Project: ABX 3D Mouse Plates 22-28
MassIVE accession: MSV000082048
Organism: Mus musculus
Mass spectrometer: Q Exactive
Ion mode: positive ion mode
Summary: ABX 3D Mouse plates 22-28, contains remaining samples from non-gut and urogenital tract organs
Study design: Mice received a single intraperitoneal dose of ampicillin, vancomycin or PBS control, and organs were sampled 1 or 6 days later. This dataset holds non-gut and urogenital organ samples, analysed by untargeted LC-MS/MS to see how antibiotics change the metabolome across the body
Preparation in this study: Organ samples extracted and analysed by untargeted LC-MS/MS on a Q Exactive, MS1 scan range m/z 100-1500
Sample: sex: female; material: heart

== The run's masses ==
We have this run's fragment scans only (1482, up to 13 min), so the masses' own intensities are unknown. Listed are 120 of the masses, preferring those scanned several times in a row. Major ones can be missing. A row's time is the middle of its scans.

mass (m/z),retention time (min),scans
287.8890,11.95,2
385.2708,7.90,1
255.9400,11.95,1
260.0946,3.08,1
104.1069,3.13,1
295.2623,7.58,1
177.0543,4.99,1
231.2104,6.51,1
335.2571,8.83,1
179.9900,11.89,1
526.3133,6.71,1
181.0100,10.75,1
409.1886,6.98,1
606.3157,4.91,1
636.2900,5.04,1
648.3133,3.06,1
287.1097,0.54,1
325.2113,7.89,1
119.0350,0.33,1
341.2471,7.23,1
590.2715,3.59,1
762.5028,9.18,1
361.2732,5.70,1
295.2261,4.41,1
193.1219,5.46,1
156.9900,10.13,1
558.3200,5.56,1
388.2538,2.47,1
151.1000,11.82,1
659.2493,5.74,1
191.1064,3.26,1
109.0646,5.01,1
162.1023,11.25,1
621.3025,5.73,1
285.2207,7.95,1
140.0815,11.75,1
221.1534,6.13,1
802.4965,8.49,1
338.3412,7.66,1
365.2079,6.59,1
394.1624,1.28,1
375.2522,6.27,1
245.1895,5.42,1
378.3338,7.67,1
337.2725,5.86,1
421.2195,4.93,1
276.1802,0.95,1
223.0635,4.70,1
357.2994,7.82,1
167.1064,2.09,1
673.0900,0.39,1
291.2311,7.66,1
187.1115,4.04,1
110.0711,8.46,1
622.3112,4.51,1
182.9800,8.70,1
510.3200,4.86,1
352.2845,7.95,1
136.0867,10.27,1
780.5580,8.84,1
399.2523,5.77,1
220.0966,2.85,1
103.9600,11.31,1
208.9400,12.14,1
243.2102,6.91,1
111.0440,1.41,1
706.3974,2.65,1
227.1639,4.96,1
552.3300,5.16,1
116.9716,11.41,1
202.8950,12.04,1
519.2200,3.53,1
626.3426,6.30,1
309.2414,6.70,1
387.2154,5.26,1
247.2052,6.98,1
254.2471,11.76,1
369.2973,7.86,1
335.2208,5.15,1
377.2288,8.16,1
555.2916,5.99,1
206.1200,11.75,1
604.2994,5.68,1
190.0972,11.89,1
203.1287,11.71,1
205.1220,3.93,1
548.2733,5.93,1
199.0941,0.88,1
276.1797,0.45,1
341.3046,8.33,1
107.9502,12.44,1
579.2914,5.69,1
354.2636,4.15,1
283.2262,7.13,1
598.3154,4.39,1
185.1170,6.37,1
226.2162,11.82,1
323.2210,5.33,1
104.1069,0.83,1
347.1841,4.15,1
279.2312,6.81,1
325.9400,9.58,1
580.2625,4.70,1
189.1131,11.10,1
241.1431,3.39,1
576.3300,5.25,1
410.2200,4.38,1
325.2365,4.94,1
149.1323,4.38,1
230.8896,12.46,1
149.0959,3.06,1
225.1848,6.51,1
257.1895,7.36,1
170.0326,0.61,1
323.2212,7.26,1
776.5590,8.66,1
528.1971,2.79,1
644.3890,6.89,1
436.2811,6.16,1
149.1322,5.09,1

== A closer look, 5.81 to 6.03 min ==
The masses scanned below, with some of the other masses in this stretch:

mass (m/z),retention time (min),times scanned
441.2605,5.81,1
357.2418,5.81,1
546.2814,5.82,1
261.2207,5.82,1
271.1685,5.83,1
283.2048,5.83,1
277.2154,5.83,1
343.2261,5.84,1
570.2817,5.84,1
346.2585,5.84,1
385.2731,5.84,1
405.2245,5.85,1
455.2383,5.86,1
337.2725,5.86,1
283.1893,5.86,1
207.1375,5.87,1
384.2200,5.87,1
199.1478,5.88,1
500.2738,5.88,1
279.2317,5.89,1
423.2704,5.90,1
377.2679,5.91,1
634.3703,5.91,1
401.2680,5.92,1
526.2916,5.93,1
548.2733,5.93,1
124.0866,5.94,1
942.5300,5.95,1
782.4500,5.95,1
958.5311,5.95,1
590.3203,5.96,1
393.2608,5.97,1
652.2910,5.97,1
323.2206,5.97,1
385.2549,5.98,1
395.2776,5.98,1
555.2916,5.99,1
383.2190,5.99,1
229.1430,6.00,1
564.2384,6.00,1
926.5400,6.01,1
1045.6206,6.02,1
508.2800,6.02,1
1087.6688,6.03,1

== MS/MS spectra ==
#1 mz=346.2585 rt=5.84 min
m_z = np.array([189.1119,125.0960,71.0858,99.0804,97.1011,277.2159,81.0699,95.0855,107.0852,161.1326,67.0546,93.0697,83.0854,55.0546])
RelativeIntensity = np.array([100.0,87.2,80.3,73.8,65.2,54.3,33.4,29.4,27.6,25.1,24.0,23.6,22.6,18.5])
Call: Composition C18H36NO5+; not identified further.
Peak assignments: 189.1119 C9H17O4+ | 161.1326 C12H17+ | 125.0960 C8H13O+ | 107.0852 C8H11+ | 99.0804 C6H11O+ | 97.1011 C7H13+ | 95.0855 C7H11+ | 93.0697 C7H9+ | 83.0854 C6H11+ | 81.0699 C6H9+ | 71.0858 C5H11+ | 67.0546 C5H7+ | 55.0546 C4H7+

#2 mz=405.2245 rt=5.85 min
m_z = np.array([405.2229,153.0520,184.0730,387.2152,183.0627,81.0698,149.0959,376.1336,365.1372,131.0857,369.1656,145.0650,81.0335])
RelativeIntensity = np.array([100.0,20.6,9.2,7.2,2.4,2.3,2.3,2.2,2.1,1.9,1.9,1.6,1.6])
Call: Mass differences fit H2O to 387.2152. Candidate ion formulas, none certain: C21H34NaO6+, score 0.61. If right, neutral C21H34O6, [M+Na]+. Assuming C21H34NaO6+: fragment formulas: 387.2152 C21H32NaO5+, 183.0627 C7H12NaO4+, 153.0520 C6H10NaO3+, 149.0959 C10H13O+, 145.0650 C10H9O+, 131.0857 C10H11+, 81.0698 C6H9+, 81.0335 C5H5O+. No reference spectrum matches.

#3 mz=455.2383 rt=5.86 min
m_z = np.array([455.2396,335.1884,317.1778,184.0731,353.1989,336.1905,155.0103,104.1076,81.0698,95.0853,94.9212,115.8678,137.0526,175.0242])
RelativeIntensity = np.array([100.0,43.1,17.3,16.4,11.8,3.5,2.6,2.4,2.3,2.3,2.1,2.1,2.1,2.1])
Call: By mass alone: 95.0853 C7H11+, 81.0698 C6H9+. No formula scored well. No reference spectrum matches.

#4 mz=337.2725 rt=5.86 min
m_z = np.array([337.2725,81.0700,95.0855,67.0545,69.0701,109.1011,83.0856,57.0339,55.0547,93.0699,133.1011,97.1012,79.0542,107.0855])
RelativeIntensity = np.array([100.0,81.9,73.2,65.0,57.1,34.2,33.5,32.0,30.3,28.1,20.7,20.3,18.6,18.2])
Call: Composition C21H37O3+; not identified further. Possibly formed in the source.
Peak assignments: 337.2725 C21H37O3+ (precursor) | 133.1011 C10H13+ | 109.1011 C8H13+ | 107.0855 C8H11+ | 97.1012 C7H13+ | 95.0855 C7H11+ | 93.0699 C7H9+ | 83.0856 C6H11+ | 81.0700 C6H9+ | 79.0542 C6H7+ | 69.0701 C5H9+ | 67.0545 C5H7+ | 57.0339 C3H5O+ | 55.0547 C4H7+

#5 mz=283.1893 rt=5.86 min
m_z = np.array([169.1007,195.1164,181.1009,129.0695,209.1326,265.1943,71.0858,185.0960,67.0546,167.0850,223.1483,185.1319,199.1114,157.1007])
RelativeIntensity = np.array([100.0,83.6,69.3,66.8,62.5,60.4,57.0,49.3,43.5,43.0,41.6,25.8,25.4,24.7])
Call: Best ion formula, uncertain: C16H27O4+. Another ion of the same compound would help confirm this.
Peak assignments: 199.1114 C14H15O+ | 195.1164 C15H15+ | 185.1319 C14H17+ | 185.0960 C13H13O+ | 181.1009 C14H13+ | 169.1007 C13H13+ | 167.0850 C13H11+ | 129.0695 C10H9+ | 71.0858 C5H11+ | 67.0546 C5H7+

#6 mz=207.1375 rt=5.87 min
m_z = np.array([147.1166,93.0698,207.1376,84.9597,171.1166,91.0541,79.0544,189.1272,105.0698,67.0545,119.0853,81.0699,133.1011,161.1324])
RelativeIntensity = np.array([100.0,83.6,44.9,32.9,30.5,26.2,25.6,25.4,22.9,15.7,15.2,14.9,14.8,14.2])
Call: Composition C13H19O2+; not identified further.
Peak assignments: 207.1376 C13H19O2+ (precursor) | 189.1272 C13H17O+ (loss of H2O) | 171.1166 C13H15+ (loss of 2 H2O) | 161.1324 C12H17+ (loss of CH2O2) | 147.1166 C11H15+ (loss of C2H4O2) | 133.1011 C10H13+ (loss of C3H6O2) | 119.0853 C9H11+ (loss of C4H8O2) | 105.0698 C8H9+ | 93.0698 C7H9+ | 91.0541 C7H7+ | 81.0699 C6H9+ | 79.0544 C6H7+ | 67.0545 C5H7+

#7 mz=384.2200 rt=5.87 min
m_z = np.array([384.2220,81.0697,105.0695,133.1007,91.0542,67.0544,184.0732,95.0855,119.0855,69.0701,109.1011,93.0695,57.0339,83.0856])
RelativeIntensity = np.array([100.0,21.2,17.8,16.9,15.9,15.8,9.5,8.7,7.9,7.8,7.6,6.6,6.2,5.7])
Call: Candidate ion formulas, none certain: C20H34NO4S+, score 0.68. Assuming C20H34NO4S+: fragments: 133.1007 C10H13+, 119.0855 C9H11+, 109.1011 C8H13+, 105.0695 C8H9+, 95.0855 C7H11+, 93.0695 C7H9+, 91.0542 C7H7+, 83.0856 C6H11+, 81.0697 C6H9+, 69.0701 C5H9+, 67.0544 C5H7+, 57.0339 C3H5O+. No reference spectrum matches.

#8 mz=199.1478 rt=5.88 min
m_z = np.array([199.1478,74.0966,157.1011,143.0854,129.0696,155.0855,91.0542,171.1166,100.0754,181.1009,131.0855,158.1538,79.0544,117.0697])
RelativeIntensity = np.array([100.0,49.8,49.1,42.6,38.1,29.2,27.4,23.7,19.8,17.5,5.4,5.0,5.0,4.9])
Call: Best ion formula, uncertain: C15H19+.
Peak assignments: 199.1478 C15H19+ (precursor) | 171.1166 C13H15+ (loss of C2H4) | 157.1011 C12H13+ (loss of C3H6) | 155.0855 C12H11+ (loss of C3H8) | 143.0854 C11H11+ (loss of C4H8) | 131.0855 C10H11+ (loss of C5H8) | 129.0696 C10H9+ (loss of C5H10) | 117.0697 C9H9+ (loss of C6H10) | 91.0542 C7H7+ | 79.0544 C6H7+

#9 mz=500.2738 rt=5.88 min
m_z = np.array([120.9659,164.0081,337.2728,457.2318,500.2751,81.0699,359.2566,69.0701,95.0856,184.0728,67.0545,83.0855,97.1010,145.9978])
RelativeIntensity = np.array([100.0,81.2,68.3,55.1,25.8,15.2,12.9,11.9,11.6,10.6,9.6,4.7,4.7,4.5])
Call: Composition C23H44NNaO7P+; not identified further. Likely class: Glycerophospholipids.
Peak assignments: 500.2751 C23H44NNaO7P+ (precursor) | 457.2318 C21H39NaO7P+ (loss of C2H5N) | 359.2566 C21H36NaO3+ | 337.2728 C21H37O3+ | 164.0081 C2H8NNaO4P+ | 145.9978 C2H6NNaO3P+ | 97.1010 C7H13+ | 95.0856 C7H11+ | 83.0855 C6H11+ | 81.0699 C6H9+ | 69.0701 C5H9+ | 67.0545 C5H7+

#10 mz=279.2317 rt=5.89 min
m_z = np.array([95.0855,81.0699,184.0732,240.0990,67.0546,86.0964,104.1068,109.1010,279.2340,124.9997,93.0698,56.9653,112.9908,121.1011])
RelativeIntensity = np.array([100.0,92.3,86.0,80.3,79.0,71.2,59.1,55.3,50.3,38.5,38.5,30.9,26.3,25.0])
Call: By mass alone: 121.1011 C9H13+, 109.1010 C8H13+, 95.0855 C7H11+, 93.0698 C7H9+, 86.0964 C5H12N+, 81.0699 C6H9+, 67.0546 C5H7+. No formula scored well. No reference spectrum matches.

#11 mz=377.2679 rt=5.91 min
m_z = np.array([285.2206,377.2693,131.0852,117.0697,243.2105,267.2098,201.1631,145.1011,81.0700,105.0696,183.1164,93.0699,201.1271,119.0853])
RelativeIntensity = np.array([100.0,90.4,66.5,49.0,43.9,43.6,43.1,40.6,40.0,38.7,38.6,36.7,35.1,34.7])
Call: Composition C23H37O4+; not identified further.
Peak assignments: 377.2693 C23H37O4+ (precursor) | 285.2206 C20H29O+ (loss of C3H8O3) | 267.2098 C20H27+ | 243.2105 C18H27+ | 201.1631 C15H21+ | 201.1271 C14H17O+ | 183.1164 C14H15+ | 145.1011 C11H13+ | 131.0852 C10H11+ | 119.0853 C9H11+ | 117.0697 C9H9+ | 105.0696 C8H9+ | 93.0699 C7H9+ | 81.0700 C6H9+

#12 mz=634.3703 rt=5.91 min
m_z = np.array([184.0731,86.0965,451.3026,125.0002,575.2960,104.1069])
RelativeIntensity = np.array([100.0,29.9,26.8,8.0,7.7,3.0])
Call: Best ion formula, uncertain: C31H57NO10P+. Another ion of the same compound would help confirm this.
Peak assignments: 575.2960 C28H48O10P+ (loss of C3H9N) | 184.0731 C5H15NO4P+ | 125.0002 C2H6O4P+ | 86.0965 C5H12N+

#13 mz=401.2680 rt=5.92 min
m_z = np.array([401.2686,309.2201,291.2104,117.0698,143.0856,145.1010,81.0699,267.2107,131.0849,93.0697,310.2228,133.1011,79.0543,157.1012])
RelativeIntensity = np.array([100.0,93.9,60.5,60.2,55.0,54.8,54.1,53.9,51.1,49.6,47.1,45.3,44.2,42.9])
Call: Tentatively the lipid MG 22:6;O (C25H38O5, [M+H-H2O]+).
Peak assignments: 401.2686 C25H37O4+ (precursor) | 309.2201 C22H29O+ (loss of C3H8O3) | 291.2104 C22H27+ | 267.2107 C20H27+ | 157.1012 C12H13+ | 145.1010 C11H13+ | 143.0856 C11H11+ | 133.1011 C10H13+ | 131.0849 C10H11+ | 117.0698 C9H9+ | 93.0697 C7H9+ | 81.0699 C6H9+ | 79.0543 C6H7+

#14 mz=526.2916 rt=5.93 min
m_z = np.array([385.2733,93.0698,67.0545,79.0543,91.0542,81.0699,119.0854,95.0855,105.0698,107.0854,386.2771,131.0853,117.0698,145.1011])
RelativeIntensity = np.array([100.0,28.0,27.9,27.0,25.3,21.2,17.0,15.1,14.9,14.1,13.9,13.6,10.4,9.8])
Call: [M+H]+ of LPE 22:6, C27H44NO7P (rule-based lipid annotation). Double-bond position and branching are not determined.
Peak assignments: 385.2733 C25H37O3+ | 145.1011 C11H13+ | 131.0853 C10H11+ | 119.0854 C9H11+ | 117.0698 C9H9+ | 107.0854 C8H11+ | 105.0698 C8H9+ | 95.0855 C7H11+ | 93.0698 C7H9+ | 91.0542 C7H7+ | 81.0699 C6H9+ | 79.0543 C6H7+ | 67.0545 C5H7+

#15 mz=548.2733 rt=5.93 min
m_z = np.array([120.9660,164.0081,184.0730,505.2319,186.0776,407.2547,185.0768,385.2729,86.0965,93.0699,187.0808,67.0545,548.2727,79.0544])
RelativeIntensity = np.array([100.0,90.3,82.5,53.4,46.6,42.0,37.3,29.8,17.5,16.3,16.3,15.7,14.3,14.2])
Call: Comes out with scan 14, and together they fit one molecule, C27H44NO7P, as [M+H]+ there and [M+Na]+ here. That would make the ion C27H44NNaO7P+.
Peak assignments: 548.2727 C27H44NNaO7P+ (precursor) | 505.2319 C25H39NaO7P+ (loss of C2H5N) | 407.2547 C25H36NaO3+ | 385.2729 C25H37O3+ | 164.0081 C2H8NNaO4P+ | 93.0699 C7H9+ | 86.0965 C5H12N+ | 79.0544 C6H7+ | 67.0545 C5H7+

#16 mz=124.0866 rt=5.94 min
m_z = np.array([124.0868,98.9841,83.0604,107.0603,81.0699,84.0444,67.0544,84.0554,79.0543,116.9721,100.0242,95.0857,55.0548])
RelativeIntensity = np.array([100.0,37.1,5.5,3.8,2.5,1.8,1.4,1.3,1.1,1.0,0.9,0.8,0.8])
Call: Likely formula C6H9N3 ([M+H]+, ion C6H10N3+).

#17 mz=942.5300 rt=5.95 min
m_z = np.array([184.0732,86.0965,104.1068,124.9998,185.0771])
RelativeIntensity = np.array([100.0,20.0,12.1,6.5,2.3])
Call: By mass alone: 104.1068 C5H14NO+, 86.0965 C5H12N+. No formula scored well. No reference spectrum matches.

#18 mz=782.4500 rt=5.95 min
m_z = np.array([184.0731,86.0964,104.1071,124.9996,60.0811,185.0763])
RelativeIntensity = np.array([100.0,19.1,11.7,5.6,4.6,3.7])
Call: By mass alone: 104.1071 C5H14NO+, 86.0964 C5H12N+. No formula scored well. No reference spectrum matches.

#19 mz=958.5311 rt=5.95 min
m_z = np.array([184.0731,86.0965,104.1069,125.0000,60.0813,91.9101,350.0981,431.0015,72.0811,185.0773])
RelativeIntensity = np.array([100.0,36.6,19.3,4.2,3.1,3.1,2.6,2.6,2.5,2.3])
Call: By mass alone: 104.1069 C5H14NO+, 86.0965 C5H12N+. No formula scored well. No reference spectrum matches.

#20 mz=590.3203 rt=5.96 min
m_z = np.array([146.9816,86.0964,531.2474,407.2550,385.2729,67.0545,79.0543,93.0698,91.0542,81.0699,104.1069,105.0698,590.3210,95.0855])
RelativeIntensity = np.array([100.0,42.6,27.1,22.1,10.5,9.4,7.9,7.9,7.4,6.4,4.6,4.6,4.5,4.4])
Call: Tentatively the lipid LPC 22:6 (C30H50NO7P, [M+Na]+).
Peak assignments: 590.3210 C30H50NNaO7P+ (precursor) | 531.2474 C27H41NaO7P+ (loss of C3H9N) | 385.2729 C25H37O3+ | 146.9816 C2H5NaO4P+ | 105.0698 C8H9+ | 104.1069 C5H14NO+ | 95.0855 C7H11+ | 93.0698 C7H9+ | 91.0542 C7H7+ | 86.0964 C5H12N+ | 81.0699 C6H9+ | 79.0543 C6H7+ | 67.0545 C5H7+

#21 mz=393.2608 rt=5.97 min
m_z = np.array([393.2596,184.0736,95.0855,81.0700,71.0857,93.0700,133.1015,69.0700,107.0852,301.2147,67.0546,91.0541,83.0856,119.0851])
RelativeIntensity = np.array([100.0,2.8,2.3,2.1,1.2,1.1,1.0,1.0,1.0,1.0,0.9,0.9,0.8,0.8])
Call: By mass alone: 133.1015 C10H13+, 119.0851 C9H11+, 107.0852 C8H11+, 95.0855 C7H11+, 93.0700 C7H9+, 91.0541 C7H7+, 83.0856 C6H11+, 81.0700 C6H9+, 71.0857 C5H11+, 69.0700 C5H9+, 67.0546 C5H7+. No formula scored well. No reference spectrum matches.

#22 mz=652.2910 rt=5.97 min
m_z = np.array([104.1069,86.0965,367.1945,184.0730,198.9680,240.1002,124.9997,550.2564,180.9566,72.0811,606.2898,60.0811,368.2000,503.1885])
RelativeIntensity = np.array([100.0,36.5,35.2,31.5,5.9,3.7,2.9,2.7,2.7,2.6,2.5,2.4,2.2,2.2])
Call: By mass alone: 104.1069 C5H14NO+, 86.0965 C5H12N+. No formula scored well. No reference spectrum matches.

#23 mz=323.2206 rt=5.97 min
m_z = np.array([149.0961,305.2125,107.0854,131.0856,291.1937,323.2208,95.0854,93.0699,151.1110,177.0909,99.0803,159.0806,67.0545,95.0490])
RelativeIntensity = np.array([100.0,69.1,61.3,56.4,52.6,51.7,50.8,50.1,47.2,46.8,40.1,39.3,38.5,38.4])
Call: Composition C19H31O4+; not identified further.
Peak assignments: 323.2208 C19H31O4+ (precursor) | 177.0909 C11H13O2+ | 159.0806 C11H11O+ | 151.1110 C10H15O+ | 149.0961 C10H13O+ | 131.0856 C10H11+ | 107.0854 C8H11+ | 99.0803 C6H11O+ | 95.0854 C7H11+ | 95.0490 C6H7O+ | 93.0699 C7H9+ | 67.0545 C5H7+

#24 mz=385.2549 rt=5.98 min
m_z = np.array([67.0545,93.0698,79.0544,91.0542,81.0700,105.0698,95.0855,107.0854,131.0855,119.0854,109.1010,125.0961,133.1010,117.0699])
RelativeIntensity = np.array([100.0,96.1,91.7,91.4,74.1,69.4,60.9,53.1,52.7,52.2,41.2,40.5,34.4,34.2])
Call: By mass alone: 133.1010 C10H13+, 131.0855 C10H11+, 125.0961 C8H13O+, 119.0854 C9H11+, 117.0699 C9H9+, 109.1010 C8H13+, 107.0854 C8H11+, 105.0698 C8H9+, 95.0855 C7H11+, 93.0698 C7H9+, 91.0542 C7H7+, 81.0700 C6H9+, 79.0544 C6H7+, 67.0545 C5H7+. Candidate ion formulas, none certain: C25H37OS+, score 0.33. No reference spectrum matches.

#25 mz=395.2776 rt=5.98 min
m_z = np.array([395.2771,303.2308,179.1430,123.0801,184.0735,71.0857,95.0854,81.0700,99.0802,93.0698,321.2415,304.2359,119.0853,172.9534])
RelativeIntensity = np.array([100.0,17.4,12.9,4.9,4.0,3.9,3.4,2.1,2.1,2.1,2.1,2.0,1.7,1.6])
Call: Candidate ion formulas, none certain: C23H39O5+, score 0.55. Assuming C23H39O5+: assigned ions: 321.2415 C20H33O3+, 303.2308 C20H31O2+, 179.1430 C12H19O+, 123.0801 C8H11O+, 119.0853 C9H11+, 99.0802 C6H11O+, 95.0854 C7H11+, 93.0698 C7H9+, 81.0700 C6H9+, 71.0857 C5H11+. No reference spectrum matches.

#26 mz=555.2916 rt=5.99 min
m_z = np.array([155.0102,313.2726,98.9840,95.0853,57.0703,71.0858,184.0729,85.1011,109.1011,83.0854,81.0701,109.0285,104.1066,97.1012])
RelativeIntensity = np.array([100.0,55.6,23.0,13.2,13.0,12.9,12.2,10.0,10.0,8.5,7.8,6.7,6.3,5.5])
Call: Likely the lipid LPI 16:0 (C25H49O12P, [M+H-H2O]+).
Peak assignments: 313.2726 C19H37O3+ | 155.0102 C3H8O5P+ | 109.1011 C8H13+ | 109.0285 C6H5O2+ | 98.9840 H4O4P+ | 97.1012 C7H13+ | 95.0853 C7H11+ | 85.1011 C6H13+ | 83.0854 C6H11+ | 81.0701 C6H9+ | 71.0858 C5H11+ | 57.0703 C4H9+

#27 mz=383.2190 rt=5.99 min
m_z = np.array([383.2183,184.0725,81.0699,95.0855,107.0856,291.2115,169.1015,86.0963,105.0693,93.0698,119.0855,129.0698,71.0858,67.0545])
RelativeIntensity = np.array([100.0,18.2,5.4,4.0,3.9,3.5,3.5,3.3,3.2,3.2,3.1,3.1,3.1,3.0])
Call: By mass alone: 169.1015 C13H13+, 129.0698 C10H9+, 119.0855 C9H11+, 107.0856 C8H11+, 105.0693 C8H9+, 95.0855 C7H11+, 93.0698 C7H9+, 86.0963 C5H12N+, 81.0699 C6H9+, 71.0858 C5H11+, 67.0545 C5H7+. No formula scored well. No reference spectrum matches.

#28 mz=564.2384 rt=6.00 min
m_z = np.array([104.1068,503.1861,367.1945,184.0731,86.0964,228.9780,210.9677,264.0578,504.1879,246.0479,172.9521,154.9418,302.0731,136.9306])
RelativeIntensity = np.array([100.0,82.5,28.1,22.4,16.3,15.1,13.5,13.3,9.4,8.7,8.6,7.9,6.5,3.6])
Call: By mass alone: 104.1068 C5H14NO+, 86.0964 C5H12N+. No formula scored well. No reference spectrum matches.

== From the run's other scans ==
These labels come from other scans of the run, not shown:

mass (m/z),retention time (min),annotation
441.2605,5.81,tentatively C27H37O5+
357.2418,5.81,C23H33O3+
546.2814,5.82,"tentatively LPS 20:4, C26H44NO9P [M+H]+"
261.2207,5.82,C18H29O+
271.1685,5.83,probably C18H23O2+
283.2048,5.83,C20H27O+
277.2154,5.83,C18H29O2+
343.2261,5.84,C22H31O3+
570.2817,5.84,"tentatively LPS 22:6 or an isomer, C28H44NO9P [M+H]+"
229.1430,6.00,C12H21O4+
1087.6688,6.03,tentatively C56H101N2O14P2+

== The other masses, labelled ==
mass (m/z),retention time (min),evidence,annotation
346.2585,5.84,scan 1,C18H36NO5+
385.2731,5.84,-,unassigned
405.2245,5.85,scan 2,unassigned
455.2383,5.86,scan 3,unassigned
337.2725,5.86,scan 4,C21H37O3+
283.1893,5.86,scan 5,tentatively C16H27O4+
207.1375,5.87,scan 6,C13H19O2+
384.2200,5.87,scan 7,unassigned
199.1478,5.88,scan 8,tentatively C15H19+
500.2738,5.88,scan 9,C23H44NNaO7P+
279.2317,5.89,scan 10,unassigned
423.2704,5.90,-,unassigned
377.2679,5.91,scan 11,C23H37O4+
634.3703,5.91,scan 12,tentatively C31H57NO10P+
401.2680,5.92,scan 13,"tentatively MG 22:6;O, C25H38O5 [M+H-H2O]+"
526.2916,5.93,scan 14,"LPE 22:6, C27H44NO7P [M+H]+"
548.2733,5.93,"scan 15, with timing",probably [M+Na]+ of the molecule that gives 526.2916 (LPE 22:6)
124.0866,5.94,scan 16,probably C6H9N3 [M+H]+
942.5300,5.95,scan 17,unassigned
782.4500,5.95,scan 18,unassigned
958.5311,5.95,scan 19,unassigned
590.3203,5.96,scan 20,"tentatively LPC 22:6, C30H50NO7P [M+Na]+"
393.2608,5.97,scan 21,unassigned
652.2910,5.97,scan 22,unassigned
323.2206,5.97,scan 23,C19H31O4+
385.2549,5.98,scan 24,unassigned
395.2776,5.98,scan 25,unassigned
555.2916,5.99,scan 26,"likely LPI 16:0, C25H49O12P [M+H-H2O]+"
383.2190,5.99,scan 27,unassigned
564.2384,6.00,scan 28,unassigned
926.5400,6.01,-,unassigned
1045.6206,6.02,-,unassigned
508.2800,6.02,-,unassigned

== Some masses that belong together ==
- At 5.93 min, 2 masses probably come from one molecule, LPE 22:6 (C27H44NO7P): 526.2916 [M+H]+ and 548.2733 [M+Na]+.